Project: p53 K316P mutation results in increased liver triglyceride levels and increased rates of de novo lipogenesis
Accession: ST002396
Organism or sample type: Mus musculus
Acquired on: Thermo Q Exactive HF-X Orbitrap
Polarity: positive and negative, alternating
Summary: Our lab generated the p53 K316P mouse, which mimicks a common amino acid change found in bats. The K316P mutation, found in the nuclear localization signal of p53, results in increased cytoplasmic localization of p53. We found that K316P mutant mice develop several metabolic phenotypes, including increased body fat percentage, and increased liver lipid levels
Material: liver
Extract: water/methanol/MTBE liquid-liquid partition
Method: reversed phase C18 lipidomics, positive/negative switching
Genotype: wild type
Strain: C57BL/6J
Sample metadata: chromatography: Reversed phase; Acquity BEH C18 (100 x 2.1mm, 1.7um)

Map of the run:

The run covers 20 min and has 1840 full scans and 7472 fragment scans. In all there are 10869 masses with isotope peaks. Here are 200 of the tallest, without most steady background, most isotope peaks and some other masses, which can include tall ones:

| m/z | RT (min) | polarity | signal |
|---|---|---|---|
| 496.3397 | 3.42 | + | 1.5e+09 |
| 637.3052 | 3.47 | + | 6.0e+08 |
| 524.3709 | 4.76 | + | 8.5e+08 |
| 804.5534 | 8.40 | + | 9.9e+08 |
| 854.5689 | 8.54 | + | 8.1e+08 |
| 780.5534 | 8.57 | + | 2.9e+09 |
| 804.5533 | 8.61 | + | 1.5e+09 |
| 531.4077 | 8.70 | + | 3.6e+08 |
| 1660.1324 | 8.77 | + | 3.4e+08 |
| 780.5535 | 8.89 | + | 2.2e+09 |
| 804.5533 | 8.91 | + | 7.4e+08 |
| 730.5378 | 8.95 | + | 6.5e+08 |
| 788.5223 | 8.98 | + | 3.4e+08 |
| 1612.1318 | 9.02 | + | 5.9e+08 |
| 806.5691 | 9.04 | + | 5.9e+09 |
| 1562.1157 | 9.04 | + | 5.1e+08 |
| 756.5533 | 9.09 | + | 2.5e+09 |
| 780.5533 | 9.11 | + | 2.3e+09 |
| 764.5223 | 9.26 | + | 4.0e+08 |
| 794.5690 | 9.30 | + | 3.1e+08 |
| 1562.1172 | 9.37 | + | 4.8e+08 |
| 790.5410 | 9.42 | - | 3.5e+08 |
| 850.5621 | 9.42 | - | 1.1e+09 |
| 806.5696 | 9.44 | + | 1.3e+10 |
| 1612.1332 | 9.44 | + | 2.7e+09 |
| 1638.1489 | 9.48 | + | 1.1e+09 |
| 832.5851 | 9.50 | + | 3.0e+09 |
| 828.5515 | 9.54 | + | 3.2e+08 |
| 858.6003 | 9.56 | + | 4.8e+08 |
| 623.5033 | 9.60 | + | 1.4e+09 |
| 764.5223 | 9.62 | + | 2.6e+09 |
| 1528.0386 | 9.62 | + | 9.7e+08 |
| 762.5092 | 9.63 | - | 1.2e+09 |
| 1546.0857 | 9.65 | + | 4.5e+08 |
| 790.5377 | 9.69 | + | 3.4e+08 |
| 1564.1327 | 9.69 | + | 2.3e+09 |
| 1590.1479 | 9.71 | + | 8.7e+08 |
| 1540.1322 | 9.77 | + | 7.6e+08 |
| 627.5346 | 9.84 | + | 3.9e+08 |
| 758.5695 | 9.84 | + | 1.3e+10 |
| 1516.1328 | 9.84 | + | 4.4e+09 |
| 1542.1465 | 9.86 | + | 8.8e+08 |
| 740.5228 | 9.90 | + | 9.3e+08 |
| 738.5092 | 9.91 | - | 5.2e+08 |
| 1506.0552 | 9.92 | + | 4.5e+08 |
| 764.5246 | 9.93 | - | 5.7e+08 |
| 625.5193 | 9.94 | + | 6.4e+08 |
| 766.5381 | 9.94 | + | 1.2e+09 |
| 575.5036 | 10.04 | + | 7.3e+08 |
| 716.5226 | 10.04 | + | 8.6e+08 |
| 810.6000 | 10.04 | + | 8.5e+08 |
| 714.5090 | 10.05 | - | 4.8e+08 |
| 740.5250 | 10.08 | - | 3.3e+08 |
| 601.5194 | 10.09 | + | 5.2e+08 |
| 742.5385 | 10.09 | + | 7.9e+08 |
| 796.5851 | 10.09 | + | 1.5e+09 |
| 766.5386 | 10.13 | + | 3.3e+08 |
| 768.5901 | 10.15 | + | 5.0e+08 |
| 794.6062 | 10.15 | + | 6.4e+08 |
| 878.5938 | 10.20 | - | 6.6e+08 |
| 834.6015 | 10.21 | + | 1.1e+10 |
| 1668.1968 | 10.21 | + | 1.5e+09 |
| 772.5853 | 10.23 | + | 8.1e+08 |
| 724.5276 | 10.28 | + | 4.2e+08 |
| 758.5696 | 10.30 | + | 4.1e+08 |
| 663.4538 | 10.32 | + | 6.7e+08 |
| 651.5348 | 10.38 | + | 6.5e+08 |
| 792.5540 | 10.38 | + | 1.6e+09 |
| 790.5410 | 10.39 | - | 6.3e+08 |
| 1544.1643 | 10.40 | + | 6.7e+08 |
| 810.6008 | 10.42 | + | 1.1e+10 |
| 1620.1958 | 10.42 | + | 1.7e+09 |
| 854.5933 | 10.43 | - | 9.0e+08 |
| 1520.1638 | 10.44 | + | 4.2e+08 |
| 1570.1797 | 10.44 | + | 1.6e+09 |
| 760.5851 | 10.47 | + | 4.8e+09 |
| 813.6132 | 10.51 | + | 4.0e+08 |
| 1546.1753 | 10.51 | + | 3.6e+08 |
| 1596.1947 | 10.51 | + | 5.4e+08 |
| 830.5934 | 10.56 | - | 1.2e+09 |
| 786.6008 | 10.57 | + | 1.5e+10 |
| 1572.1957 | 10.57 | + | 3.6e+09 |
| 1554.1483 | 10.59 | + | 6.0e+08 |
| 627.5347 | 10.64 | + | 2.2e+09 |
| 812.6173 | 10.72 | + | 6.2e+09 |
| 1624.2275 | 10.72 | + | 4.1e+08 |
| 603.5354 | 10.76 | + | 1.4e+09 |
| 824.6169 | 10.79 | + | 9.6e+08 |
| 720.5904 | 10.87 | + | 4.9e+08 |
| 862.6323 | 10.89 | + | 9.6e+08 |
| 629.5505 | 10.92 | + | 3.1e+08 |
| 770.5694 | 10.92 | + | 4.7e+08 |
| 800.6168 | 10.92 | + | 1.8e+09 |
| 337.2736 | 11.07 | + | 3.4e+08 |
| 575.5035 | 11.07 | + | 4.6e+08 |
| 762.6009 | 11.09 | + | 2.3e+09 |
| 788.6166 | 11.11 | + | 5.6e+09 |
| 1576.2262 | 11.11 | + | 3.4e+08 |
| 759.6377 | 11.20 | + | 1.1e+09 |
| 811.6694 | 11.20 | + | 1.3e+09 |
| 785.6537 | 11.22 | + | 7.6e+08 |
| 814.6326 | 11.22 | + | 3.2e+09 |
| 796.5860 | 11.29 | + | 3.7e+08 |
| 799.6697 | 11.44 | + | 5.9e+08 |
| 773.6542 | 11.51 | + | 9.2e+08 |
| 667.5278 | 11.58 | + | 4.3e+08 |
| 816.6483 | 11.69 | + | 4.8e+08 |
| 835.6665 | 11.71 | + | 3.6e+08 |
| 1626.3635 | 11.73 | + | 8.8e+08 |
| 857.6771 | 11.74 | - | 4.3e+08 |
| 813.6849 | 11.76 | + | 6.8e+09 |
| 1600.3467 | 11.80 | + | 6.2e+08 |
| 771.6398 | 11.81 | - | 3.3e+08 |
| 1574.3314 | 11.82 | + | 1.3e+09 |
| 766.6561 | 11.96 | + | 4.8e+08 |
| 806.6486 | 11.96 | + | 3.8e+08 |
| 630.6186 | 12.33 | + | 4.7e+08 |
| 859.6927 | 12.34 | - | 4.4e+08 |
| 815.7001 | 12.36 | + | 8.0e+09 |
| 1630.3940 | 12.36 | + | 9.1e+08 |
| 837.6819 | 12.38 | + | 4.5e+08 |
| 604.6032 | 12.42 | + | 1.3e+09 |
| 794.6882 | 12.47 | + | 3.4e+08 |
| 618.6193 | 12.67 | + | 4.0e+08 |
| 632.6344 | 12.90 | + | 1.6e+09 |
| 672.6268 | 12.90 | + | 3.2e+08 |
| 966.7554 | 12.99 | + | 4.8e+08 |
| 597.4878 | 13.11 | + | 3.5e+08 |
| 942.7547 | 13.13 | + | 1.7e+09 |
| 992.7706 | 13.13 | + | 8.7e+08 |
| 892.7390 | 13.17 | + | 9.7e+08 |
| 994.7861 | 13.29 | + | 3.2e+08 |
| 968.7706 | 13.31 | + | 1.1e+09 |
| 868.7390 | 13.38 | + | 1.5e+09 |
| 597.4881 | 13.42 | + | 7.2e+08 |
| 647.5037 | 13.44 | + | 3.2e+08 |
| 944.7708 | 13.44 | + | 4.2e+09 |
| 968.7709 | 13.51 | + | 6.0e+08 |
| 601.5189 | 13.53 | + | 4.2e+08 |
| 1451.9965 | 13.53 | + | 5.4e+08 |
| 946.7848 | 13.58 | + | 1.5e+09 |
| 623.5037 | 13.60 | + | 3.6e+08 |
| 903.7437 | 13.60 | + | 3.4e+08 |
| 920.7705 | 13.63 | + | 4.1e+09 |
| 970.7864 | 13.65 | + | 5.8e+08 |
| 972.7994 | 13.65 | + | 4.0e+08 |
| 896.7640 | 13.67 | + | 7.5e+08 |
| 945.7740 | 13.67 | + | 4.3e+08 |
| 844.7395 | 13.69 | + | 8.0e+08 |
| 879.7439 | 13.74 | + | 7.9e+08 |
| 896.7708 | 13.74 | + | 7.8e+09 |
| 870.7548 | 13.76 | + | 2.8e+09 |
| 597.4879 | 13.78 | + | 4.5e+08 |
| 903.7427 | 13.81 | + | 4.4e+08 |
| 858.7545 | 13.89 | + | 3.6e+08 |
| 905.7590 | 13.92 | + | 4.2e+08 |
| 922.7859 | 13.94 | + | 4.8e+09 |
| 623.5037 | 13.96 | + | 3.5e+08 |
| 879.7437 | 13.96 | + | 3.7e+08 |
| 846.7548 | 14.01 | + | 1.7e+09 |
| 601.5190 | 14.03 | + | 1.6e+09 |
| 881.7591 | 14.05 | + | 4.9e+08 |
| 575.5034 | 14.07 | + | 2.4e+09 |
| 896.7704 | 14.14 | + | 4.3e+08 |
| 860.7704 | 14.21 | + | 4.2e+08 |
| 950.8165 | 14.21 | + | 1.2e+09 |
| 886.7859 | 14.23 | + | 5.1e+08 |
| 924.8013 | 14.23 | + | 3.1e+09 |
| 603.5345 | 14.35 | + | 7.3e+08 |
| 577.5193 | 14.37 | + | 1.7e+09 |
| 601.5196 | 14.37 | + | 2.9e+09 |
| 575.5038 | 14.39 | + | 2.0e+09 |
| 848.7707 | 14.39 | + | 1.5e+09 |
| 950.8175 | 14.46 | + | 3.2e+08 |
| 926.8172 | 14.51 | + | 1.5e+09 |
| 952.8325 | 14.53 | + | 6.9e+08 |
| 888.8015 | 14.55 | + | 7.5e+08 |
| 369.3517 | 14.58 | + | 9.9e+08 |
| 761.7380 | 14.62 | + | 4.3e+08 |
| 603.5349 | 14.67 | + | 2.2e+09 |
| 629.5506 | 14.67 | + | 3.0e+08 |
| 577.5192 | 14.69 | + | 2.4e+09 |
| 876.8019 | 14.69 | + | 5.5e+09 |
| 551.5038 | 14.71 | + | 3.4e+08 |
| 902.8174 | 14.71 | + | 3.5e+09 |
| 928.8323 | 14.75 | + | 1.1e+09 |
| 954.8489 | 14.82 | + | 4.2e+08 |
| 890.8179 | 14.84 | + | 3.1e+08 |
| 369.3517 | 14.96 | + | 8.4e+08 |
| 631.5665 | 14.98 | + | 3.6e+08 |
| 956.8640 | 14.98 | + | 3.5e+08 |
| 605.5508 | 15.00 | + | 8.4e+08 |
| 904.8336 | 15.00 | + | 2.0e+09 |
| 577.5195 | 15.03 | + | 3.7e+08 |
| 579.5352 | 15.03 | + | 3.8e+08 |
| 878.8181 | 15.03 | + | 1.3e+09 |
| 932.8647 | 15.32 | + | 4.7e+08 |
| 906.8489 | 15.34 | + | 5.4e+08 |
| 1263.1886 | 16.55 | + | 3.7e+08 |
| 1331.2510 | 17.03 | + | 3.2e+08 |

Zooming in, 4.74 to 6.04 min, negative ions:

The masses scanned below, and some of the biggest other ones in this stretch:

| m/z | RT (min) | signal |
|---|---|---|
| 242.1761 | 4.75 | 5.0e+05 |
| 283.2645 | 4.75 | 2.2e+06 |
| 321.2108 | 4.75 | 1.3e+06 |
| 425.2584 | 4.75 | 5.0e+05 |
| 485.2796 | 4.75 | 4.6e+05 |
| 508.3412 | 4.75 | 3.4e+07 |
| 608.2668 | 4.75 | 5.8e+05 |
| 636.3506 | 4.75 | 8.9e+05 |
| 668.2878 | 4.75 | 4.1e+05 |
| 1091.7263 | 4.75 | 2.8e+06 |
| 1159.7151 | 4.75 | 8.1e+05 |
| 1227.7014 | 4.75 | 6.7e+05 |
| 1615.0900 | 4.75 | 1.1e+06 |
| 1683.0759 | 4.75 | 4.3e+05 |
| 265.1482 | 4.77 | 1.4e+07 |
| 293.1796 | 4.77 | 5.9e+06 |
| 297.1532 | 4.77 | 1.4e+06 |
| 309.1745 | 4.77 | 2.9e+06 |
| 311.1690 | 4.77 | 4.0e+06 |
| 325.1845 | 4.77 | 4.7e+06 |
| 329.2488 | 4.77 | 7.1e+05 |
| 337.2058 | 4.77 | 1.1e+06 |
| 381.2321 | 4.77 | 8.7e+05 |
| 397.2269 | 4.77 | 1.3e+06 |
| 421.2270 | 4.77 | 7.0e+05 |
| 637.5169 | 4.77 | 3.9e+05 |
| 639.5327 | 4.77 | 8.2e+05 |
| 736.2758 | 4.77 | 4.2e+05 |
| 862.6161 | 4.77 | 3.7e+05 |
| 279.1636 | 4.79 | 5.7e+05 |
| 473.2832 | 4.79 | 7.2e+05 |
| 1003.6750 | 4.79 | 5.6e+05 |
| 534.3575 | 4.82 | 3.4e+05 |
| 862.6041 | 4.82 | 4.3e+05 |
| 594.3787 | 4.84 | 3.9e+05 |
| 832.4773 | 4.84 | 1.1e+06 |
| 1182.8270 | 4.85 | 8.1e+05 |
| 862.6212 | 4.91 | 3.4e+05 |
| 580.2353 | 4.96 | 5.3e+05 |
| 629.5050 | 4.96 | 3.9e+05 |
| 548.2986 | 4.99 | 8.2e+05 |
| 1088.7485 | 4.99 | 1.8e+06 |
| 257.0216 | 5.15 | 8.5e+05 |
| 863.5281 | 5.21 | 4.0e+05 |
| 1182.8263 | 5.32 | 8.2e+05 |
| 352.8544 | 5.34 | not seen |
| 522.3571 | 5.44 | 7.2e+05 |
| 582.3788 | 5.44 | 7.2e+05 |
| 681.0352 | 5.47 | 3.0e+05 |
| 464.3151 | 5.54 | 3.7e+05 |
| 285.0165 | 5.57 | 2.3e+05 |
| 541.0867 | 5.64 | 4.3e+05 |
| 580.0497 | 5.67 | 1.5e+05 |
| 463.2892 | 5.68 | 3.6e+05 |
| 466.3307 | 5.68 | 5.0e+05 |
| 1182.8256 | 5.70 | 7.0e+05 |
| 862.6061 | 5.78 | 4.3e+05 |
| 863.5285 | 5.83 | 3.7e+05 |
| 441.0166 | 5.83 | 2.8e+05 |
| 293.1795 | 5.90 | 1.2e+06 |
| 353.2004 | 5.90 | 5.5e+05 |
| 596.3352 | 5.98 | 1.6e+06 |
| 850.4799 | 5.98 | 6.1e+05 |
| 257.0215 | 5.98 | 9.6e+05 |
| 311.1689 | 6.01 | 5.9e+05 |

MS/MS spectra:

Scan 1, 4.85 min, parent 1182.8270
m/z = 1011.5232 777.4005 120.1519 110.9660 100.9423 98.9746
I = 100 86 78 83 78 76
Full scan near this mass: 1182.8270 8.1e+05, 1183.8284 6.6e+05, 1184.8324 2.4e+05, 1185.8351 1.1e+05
Ion formula probably C62H108N11O11-. Another ion of the same compound would help confirm this. Much of the strong signal is not assigned to this ion.

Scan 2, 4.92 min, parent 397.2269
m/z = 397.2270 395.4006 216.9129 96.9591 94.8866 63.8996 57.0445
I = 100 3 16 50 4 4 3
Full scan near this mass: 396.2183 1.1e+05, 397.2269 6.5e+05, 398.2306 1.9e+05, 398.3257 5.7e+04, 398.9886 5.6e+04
The ion is C18H37O7S-. This scan alone may not settle the call.

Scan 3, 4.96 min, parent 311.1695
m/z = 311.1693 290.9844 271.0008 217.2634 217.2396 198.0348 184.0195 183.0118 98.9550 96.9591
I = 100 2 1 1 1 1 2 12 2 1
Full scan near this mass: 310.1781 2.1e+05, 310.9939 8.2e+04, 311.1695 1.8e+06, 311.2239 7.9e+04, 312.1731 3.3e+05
The ion is C17H27O3S-.

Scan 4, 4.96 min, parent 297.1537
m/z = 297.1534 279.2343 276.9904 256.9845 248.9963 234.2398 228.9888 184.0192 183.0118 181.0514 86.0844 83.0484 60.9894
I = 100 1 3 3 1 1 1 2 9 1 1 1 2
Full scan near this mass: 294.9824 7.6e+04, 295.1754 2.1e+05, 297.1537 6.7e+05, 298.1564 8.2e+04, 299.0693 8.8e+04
Ion formula probably C16H25O3S-. This scan alone may not settle the call.

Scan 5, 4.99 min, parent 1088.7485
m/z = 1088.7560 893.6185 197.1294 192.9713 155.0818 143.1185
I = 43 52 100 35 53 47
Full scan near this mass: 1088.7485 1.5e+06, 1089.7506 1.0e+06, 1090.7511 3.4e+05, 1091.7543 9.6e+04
Ion formula probably C55H98N11O11-. This scan alone may not settle the call. (p = 0.69).
Fragment ions:
  m/z 1088.7560 precursor
  m/z 197.1294 C10H17N2O2-
  m/z 155.0818 C5H9N5O-•

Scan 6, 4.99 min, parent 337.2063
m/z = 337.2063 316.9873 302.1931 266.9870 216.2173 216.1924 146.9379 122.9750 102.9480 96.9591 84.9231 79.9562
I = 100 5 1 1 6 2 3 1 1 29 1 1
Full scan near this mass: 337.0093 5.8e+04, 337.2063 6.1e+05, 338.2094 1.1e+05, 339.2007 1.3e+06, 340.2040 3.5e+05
Ion C16H33O5S-, likely [M-H]- of C16H34O5S; structure open.

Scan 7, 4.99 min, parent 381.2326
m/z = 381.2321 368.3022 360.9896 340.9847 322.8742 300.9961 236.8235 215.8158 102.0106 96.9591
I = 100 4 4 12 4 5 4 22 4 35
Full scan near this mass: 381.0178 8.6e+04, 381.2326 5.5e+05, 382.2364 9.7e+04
Ion C18H37O6S-, likely [M-H]- of C18H38O6S; structure open.

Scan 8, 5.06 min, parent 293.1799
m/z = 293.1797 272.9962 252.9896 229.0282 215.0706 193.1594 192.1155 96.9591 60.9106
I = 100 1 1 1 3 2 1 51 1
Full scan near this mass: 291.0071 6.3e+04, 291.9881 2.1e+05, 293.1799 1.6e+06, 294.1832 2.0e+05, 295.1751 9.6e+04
Ion C14H29O4S-, likely [M-H]- of C14H30O4S; structure open.

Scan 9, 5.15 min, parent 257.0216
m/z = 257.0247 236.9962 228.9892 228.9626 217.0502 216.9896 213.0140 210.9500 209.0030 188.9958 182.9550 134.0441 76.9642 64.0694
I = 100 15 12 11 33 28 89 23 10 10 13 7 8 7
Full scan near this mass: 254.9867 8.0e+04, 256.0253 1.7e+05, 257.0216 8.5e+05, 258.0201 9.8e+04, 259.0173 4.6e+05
Reads as nickel adduct ion (NiC6H16N2O3Cl-). This scan alone may not settle the call. (p = 0.71)

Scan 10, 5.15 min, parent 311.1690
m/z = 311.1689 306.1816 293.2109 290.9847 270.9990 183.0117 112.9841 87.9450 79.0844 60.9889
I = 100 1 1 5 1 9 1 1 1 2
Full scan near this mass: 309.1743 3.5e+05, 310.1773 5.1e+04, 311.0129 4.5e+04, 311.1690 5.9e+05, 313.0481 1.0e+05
Ion C17H27O3S-, likely [M-H]- of C17H28O3S; structure open.

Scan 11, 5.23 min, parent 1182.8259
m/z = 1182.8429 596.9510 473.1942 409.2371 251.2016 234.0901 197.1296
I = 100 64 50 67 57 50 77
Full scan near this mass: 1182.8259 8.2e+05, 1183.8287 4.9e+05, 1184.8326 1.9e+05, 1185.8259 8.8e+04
Ion formula probably C62H108N11O11-. Another ion of the same compound would help confirm this. (p = 0.54).
Fragment ions:
  m/z 234.0901 C11H12N3O3-
  m/z 197.1296 C10H17N2O2-

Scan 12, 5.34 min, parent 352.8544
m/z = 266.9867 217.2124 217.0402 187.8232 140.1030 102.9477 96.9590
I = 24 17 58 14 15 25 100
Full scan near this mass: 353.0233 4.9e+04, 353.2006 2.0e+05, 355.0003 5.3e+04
Reads as inorganic or metal-containing ion. (p = 0.65)

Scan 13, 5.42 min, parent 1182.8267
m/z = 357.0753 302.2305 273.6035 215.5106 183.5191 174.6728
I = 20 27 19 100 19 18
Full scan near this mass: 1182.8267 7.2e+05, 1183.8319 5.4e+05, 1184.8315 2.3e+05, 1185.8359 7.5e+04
Ion formula probably C62H108N11O11-. Another ion of the same compound would help confirm this. Much of the strong signal is not assigned to this ion.

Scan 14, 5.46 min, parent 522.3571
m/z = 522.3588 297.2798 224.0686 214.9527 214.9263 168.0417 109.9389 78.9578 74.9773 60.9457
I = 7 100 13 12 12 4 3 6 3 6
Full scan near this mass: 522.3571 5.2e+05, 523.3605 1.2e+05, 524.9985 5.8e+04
The ion is C26H53NO7P-. This scan alone may not settle the call.

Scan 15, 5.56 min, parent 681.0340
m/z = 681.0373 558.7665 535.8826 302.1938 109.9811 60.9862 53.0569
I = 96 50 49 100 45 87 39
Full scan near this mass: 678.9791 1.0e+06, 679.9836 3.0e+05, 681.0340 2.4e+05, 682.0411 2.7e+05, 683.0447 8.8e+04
Reads as inorganic or metal-containing ion. (p = 0.65)

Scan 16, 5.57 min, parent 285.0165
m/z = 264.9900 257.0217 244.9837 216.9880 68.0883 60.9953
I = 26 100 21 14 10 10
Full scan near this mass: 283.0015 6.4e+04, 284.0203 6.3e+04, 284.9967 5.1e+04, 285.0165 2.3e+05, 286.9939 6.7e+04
Losses from the precursor: CO to 257.0217. Tentative formulas, best first: C14H9N2OS2-, score 0.09. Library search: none.

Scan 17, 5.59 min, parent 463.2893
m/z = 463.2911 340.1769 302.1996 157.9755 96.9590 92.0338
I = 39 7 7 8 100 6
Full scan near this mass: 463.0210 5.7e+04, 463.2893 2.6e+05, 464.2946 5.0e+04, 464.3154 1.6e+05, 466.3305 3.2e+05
Ion formula probably C27H43O4S-.

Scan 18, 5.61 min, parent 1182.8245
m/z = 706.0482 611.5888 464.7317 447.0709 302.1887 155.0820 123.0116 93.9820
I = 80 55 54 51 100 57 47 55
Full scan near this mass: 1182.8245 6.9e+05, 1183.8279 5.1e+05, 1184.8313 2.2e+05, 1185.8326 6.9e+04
Ion formula probably C62H108N11O11-. Another ion of the same compound would help confirm this. Much of the strong signal is not assigned to this ion.

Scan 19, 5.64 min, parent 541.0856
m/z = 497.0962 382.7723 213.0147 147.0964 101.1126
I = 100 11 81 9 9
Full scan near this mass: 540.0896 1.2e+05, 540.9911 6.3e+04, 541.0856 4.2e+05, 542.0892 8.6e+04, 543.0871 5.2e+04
Losses from the precursor: CO2 to 497.0962. Tentative formulas, best first: C24H21N4O7S2-, score 0.09. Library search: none.

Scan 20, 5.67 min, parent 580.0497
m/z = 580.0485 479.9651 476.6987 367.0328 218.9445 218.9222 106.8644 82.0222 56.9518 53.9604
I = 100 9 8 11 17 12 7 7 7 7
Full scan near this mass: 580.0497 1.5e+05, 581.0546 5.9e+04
Reads as inorganic or metal-containing ion. (p = 0.65)

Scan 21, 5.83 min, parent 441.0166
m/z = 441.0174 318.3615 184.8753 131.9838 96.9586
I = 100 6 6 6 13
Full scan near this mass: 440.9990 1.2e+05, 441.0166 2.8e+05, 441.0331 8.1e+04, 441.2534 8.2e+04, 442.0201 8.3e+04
Reads as inorganic or metal-containing ion. (p = 0.65) The spectrum may be mixed.

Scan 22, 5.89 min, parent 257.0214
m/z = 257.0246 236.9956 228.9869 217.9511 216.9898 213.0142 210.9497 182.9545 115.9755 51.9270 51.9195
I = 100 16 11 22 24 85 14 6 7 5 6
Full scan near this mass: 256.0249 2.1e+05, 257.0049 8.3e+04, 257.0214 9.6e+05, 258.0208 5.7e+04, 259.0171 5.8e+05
Reads as nickel adduct ion (NiC6H16N2O3Cl-). This scan alone may not settle the call. (p = 0.71)

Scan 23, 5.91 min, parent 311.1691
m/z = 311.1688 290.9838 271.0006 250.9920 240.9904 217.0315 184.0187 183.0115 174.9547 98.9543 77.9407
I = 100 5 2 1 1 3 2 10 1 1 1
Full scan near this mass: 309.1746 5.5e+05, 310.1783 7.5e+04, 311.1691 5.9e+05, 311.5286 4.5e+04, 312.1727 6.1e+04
Ion C17H27O3S-, likely [M-H]- of C17H28O3S; structure open.

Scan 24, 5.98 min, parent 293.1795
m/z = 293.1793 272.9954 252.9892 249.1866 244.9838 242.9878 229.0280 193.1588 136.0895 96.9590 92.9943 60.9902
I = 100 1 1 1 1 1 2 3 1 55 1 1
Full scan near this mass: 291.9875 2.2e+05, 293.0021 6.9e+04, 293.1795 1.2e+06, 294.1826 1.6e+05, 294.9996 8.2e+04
Ion C14H29O4S-, likely [M-H]- of C14H30O4S; structure open.

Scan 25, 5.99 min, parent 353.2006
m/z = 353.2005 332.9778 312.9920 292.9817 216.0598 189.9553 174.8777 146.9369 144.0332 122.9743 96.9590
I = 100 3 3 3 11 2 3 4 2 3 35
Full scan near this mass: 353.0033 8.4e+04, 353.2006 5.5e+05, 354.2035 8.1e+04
The ion is C16H33O6S-. Another ion of the same compound would help confirm this.

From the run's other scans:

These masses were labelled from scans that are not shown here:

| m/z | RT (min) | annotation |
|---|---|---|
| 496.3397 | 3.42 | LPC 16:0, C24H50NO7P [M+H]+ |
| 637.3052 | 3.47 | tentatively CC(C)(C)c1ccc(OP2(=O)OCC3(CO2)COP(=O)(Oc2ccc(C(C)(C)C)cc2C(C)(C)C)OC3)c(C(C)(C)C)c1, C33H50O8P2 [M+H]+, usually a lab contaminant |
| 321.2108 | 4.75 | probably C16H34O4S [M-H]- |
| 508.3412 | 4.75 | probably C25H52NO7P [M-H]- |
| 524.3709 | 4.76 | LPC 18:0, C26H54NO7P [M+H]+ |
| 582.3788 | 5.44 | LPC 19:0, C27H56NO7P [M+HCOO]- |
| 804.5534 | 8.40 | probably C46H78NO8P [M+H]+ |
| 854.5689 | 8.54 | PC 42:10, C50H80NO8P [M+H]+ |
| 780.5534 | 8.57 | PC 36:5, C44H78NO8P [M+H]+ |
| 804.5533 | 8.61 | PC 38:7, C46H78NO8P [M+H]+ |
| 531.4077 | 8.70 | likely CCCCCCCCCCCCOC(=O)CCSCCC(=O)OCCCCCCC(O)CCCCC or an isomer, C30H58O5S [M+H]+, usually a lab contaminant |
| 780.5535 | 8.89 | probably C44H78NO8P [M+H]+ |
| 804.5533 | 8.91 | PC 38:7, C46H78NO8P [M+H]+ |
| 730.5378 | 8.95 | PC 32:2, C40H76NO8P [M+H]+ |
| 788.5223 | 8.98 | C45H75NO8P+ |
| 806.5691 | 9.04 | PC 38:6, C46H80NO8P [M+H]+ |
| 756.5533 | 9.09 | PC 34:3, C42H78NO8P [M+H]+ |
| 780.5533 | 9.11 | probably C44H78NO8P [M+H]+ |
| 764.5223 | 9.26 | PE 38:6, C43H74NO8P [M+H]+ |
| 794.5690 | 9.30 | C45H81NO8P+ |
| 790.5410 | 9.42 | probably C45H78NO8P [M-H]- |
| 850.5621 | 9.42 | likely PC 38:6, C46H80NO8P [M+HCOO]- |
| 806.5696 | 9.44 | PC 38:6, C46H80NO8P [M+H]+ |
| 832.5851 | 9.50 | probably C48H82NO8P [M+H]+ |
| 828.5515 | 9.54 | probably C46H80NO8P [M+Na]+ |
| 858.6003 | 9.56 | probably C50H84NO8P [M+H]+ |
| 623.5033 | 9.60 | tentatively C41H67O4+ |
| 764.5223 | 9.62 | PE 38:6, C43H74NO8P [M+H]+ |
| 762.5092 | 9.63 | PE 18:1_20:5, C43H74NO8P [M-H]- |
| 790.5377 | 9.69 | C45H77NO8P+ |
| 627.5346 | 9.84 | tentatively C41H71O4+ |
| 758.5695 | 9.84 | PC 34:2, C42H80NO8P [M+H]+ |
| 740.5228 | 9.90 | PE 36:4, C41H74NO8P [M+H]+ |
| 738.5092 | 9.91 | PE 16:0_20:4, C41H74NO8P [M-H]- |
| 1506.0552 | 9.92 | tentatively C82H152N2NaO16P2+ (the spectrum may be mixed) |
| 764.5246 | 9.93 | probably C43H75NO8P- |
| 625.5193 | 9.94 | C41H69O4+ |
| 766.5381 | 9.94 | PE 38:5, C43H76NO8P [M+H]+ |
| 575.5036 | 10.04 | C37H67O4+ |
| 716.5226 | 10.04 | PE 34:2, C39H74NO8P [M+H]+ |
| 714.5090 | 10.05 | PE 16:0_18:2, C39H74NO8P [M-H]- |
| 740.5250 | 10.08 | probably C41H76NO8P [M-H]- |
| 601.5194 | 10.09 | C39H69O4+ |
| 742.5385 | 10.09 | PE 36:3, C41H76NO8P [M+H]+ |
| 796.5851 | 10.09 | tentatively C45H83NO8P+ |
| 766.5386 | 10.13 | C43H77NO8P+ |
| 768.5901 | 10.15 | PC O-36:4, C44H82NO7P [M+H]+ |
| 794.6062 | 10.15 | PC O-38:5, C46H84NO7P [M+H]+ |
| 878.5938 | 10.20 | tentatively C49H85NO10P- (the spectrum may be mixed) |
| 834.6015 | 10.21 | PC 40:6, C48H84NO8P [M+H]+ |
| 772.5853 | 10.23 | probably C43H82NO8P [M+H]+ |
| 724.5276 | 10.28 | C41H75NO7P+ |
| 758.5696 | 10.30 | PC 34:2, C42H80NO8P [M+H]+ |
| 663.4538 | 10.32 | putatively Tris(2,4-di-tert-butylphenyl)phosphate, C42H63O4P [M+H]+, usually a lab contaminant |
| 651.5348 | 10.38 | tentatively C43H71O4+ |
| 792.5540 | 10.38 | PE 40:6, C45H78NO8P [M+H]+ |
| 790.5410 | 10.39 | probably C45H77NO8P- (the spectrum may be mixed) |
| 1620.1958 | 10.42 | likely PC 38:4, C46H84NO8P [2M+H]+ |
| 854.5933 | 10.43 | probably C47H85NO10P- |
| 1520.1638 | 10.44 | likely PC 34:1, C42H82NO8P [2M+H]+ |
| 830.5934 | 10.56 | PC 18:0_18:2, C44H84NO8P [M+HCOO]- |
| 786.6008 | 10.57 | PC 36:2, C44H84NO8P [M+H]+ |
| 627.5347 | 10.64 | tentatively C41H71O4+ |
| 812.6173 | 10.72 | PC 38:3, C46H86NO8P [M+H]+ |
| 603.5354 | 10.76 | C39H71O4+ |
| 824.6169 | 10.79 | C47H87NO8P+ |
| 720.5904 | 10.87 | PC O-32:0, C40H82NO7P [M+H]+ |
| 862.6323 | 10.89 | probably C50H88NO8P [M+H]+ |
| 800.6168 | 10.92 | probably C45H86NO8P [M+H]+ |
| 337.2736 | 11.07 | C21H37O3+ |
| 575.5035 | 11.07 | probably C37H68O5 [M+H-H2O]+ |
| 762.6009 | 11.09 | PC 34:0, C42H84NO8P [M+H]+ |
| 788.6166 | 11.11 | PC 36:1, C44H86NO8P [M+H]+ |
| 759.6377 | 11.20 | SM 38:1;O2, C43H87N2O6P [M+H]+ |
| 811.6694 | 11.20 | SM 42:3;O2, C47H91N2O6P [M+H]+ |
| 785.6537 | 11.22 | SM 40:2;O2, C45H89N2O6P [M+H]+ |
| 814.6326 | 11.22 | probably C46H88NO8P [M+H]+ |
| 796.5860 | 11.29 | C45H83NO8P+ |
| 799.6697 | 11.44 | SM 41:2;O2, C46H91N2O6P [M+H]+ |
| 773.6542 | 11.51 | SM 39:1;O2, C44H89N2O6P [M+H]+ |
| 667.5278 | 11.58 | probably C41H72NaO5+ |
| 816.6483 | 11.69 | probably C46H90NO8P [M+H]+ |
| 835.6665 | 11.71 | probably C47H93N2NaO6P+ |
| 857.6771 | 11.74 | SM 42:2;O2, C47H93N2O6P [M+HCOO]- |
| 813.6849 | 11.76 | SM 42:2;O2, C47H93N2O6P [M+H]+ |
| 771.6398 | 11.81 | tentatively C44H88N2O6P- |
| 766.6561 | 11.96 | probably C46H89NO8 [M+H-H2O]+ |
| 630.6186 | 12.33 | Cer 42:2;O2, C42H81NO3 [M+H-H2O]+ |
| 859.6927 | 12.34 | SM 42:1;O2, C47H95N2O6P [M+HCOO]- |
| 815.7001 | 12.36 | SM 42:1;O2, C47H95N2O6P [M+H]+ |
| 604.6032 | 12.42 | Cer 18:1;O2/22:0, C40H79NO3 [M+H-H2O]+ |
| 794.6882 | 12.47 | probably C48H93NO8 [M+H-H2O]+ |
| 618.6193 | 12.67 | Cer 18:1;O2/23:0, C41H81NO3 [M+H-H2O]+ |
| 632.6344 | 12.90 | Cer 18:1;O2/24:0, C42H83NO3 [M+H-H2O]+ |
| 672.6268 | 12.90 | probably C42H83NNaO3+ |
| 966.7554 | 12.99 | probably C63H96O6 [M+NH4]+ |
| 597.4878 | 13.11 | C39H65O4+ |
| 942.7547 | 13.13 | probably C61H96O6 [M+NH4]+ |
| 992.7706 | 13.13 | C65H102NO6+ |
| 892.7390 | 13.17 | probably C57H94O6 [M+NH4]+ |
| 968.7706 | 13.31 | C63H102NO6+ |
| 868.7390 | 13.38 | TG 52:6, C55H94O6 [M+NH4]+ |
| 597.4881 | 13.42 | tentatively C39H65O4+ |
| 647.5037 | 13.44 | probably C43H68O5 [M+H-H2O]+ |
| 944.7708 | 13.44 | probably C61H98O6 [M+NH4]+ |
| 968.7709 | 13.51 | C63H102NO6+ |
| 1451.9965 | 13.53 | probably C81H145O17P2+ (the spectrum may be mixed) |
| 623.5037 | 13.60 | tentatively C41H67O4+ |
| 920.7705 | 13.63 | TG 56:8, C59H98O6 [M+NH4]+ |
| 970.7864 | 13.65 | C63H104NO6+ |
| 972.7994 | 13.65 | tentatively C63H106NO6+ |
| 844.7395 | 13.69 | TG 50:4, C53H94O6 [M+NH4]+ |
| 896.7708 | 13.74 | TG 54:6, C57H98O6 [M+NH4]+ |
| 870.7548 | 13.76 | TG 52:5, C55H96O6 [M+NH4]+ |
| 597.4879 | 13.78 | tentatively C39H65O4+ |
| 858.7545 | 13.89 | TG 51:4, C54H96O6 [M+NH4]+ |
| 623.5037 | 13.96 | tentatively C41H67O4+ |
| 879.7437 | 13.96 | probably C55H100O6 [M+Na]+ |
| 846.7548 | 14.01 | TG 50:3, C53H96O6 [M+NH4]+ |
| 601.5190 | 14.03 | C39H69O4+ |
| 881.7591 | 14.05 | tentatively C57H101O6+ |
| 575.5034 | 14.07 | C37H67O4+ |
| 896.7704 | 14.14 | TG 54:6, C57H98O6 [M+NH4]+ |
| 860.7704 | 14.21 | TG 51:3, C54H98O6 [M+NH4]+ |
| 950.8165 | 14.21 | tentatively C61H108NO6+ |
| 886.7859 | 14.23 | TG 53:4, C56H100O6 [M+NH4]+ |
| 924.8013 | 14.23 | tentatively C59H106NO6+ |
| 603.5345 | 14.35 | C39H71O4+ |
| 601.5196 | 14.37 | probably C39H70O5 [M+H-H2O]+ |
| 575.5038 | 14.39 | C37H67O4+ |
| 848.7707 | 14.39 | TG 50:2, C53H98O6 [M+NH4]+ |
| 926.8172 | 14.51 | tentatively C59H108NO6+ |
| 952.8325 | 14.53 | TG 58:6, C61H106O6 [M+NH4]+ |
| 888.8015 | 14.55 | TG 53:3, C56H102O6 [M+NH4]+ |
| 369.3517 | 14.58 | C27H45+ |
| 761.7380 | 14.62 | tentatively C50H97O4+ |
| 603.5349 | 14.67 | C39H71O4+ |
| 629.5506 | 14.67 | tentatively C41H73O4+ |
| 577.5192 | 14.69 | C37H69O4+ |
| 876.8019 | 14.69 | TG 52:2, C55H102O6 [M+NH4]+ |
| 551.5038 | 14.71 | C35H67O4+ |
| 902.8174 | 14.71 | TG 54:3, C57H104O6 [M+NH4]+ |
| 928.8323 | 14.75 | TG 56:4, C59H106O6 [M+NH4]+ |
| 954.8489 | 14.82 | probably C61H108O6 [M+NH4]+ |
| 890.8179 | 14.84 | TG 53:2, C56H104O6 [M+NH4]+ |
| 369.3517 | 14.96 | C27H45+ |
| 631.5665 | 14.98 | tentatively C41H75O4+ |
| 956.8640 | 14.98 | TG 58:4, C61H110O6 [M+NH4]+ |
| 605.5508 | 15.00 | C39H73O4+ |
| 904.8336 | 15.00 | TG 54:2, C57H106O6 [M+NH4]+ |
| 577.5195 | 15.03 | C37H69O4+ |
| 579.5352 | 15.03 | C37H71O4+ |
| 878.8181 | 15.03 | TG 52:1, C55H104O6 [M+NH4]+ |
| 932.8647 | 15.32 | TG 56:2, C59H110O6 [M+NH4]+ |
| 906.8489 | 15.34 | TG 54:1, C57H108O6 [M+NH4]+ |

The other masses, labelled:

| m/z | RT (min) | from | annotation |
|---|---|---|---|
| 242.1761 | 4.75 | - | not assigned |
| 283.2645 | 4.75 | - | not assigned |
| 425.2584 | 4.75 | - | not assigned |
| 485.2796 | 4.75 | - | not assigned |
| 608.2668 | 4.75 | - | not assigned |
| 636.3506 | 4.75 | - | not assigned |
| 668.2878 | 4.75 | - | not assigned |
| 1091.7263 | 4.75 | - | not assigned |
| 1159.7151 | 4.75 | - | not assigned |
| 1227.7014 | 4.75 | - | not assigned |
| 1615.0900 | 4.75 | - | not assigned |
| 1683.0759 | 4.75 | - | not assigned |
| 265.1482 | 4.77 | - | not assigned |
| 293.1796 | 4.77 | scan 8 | probably C14H30O4S [M-H]- |
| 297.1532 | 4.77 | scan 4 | tentatively C16H25O3S- |
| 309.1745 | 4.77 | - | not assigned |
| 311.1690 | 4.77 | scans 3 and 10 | probably C17H28O3S [M-H]- |
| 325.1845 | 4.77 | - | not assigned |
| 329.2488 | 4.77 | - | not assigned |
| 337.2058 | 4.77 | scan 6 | probably C16H34O5S [M-H]- |
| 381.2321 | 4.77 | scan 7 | probably C18H38O6S [M-H]- |
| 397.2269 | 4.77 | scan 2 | probably C18H37O7S- |
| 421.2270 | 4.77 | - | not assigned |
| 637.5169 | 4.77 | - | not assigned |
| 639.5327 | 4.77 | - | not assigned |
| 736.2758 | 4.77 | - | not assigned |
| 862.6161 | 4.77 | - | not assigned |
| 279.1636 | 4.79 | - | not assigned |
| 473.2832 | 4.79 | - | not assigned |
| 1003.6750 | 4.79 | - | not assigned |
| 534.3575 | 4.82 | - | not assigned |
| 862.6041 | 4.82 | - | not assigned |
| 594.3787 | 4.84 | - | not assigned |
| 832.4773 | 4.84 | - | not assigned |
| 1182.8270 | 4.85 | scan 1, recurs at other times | tentatively C62H108N11O11- (the spectrum may be mixed) (perhaps background, or a peak's tail) |
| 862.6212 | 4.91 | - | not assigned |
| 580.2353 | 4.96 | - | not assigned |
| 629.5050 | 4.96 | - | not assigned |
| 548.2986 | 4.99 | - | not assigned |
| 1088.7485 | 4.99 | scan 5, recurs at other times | tentatively C55H98N11O11- (perhaps background, or a peak's tail) |
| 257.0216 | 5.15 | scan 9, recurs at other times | probably a nickel adduct ion (perhaps background, or a peak's tail) |
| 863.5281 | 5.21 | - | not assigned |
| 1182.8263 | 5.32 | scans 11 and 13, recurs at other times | tentatively C62H108N11O11- (perhaps background, or a peak's tail) |
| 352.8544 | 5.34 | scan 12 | probably an inorganic or metal-containing ion (not in the survey scan, so doubtful) |
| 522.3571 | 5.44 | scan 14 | probably C26H53NO7P- |
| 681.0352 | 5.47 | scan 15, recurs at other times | probably an inorganic or metal-containing ion (perhaps background, or a peak's tail) |
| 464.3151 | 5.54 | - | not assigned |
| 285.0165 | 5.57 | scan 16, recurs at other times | not assigned (perhaps background, or a peak's tail) |
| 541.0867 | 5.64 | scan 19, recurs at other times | not assigned (perhaps background, or a peak's tail) |
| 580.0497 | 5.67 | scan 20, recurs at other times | probably an inorganic or metal-containing ion (perhaps background, or a peak's tail) |
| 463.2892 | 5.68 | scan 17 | tentatively C27H43O4S- |
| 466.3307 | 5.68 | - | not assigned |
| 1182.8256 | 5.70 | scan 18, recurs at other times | tentatively C62H108N11O11- (the spectrum may be mixed) (perhaps background, or a peak's tail) |
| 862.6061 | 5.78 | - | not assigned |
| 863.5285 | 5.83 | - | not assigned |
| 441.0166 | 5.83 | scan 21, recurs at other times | probably an inorganic or metal-containing ion (perhaps background, or a peak's tail) |
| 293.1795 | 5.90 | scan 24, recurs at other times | probably C14H30O4S [M-H]- (perhaps background, or a peak's tail) |
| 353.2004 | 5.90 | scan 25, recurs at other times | probably C16H33O6S- (perhaps background, or a peak's tail) |
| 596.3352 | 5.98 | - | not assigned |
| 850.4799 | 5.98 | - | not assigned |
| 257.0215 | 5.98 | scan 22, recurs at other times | probably a nickel adduct ion (perhaps background, or a peak's tail) |
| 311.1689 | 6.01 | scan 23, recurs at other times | probably C17H28O3S [M-H]- (perhaps background, or a peak's tail) |
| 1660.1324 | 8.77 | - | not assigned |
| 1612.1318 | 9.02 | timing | probably [2M+H]+ of the molecule that gives 806.5691 (PC 38:6) |
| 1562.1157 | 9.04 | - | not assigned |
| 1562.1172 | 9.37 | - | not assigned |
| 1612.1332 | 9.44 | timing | probably [2M+H]+ of the molecule that gives 806.5696 (PC 38:6) |
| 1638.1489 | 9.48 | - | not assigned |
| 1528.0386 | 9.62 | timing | probably [2M+H]+ of the molecule that gives 764.5223 (PE 38:6) |
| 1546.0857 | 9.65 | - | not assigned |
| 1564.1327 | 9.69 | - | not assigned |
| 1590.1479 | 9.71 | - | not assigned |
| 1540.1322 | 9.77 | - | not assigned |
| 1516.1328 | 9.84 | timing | probably [2M+H]+ of the molecule that gives 758.5695 (PC 34:2) |
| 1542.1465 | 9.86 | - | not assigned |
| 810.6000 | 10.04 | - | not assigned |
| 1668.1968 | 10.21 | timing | probably [2M+H]+ of the molecule that gives 834.6015 (PC 40:6) |
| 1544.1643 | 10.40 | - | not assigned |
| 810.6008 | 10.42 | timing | probably [M+H]+ of the molecule that gives 1620.1958 (likely PC 38:4) |
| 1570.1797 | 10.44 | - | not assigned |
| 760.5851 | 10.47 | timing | probably [M+H]+ of the molecule that gives 1520.1638 (likely PC 34:1) |
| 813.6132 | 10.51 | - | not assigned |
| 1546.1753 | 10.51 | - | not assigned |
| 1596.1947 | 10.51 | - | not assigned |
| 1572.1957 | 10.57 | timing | probably [2M+H]+ of the molecule that gives 786.6008 (PC 36:2) |
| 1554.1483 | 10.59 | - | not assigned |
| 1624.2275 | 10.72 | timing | probably [2M+H]+ of the molecule that gives 812.6173 (PC 38:3) |
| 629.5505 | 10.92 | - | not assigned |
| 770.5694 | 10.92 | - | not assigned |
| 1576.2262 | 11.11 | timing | probably [2M+H]+ of the molecule that gives 788.6166 (PC 36:1) |
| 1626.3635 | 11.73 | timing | probably [2M+H]+ of the molecule that gives 813.6849 (SM 42:2;O2) |
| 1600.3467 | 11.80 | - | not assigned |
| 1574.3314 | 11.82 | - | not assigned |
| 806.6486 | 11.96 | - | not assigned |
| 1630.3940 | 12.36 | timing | probably [2M+H]+ of the molecule that gives 815.7001 (SM 42:1;O2) |
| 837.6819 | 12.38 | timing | probably [M+Na]+ of the molecule that gives 815.7001 (SM 42:1;O2) |
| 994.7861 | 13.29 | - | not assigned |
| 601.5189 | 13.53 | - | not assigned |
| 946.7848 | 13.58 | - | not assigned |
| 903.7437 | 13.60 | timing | probably [M+H]+ of the molecule that gives 920.7705 (TG 56:8) |
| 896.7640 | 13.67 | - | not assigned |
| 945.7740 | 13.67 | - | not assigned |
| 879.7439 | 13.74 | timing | probably [M+H]+ of the molecule that gives 896.7708 (TG 54:6) |
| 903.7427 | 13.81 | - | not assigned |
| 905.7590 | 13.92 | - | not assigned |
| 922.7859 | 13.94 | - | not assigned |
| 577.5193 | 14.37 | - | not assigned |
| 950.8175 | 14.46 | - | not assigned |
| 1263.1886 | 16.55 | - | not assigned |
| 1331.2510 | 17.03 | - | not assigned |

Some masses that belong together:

- At 9.04 min, 2 masses probably come from one molecule, PC 38:6 (C46H80NO8P): 806.5691 [M+H]+ and 1612.1318 [2M+H]+.
- At 9.44 min, 2 masses probably come from one molecule, PC 38:6 (C46H80NO8P): 806.5696 [M+H]+ and 1612.1332 [2M+H]+.
- At 9.62 min, 2 masses probably come from one molecule, PE 38:6 (C43H74NO8P): 764.5223 [M+H]+ and 1528.0386 [2M+H]+.
- At 9.84 min, 2 masses probably come from one molecule, PC 34:2 (C42H80NO8P): 758.5695 [M+H]+ and 1516.1328 [2M+H]+.
- At 10.21 min, 2 masses probably come from one molecule, PC 40:6 (C48H84NO8P): 834.6015 [M+H]+ and 1668.1968 [2M+H]+.
- At 10.42 min, 2 masses probably come from one molecule, likely PC 38:4 (C46H84NO8P): 1620.1958 [2M+H]+ and 810.6008 [M+H]+.
- At 10.44 min, 2 masses probably come from one molecule, likely PC 34:1 (C42H82NO8P): 1520.1638 [2M+H]+ and 760.5851 [M+H]+.
- At 10.57 min, 2 masses probably come from one molecule, PC 36:2 (C44H84NO8P): 786.6008 [M+H]+ and 1572.1957 [2M+H]+.
- At 10.72 min, 2 masses probably come from one molecule, PC 38:3 (C46H86NO8P): 812.6173 [M+H]+ and 1624.2275 [2M+H]+.
- At 11.11 min, 2 masses probably come from one molecule, PC 36:1 (C44H86NO8P): 788.6166 [M+H]+ and 1576.2262 [2M+H]+.
- At 11.76 min, 2 masses probably come from one molecule, SM 42:2;O2 (C47H93N2O6P): 813.6849 [M+H]+ and 1626.3635 [2M+H]+.
- At 12.36 min, 3 masses probably come from one molecule, SM 42:1;O2 (C47H95N2O6P): 815.7001 [M+H]+, 837.6819 [M+Na]+ and 1630.3940 [2M+H]+.
- At 13.63 min, 2 masses probably come from one molecule, TG 56:8 (C59H98O6): 920.7705 [M+NH4]+ and 903.7437 [M+H]+.
- At 13.74 min, 2 masses probably come from one molecule, TG 54:6 (C57H98O6): 896.7708 [M+NH4]+ and 879.7439 [M+H]+.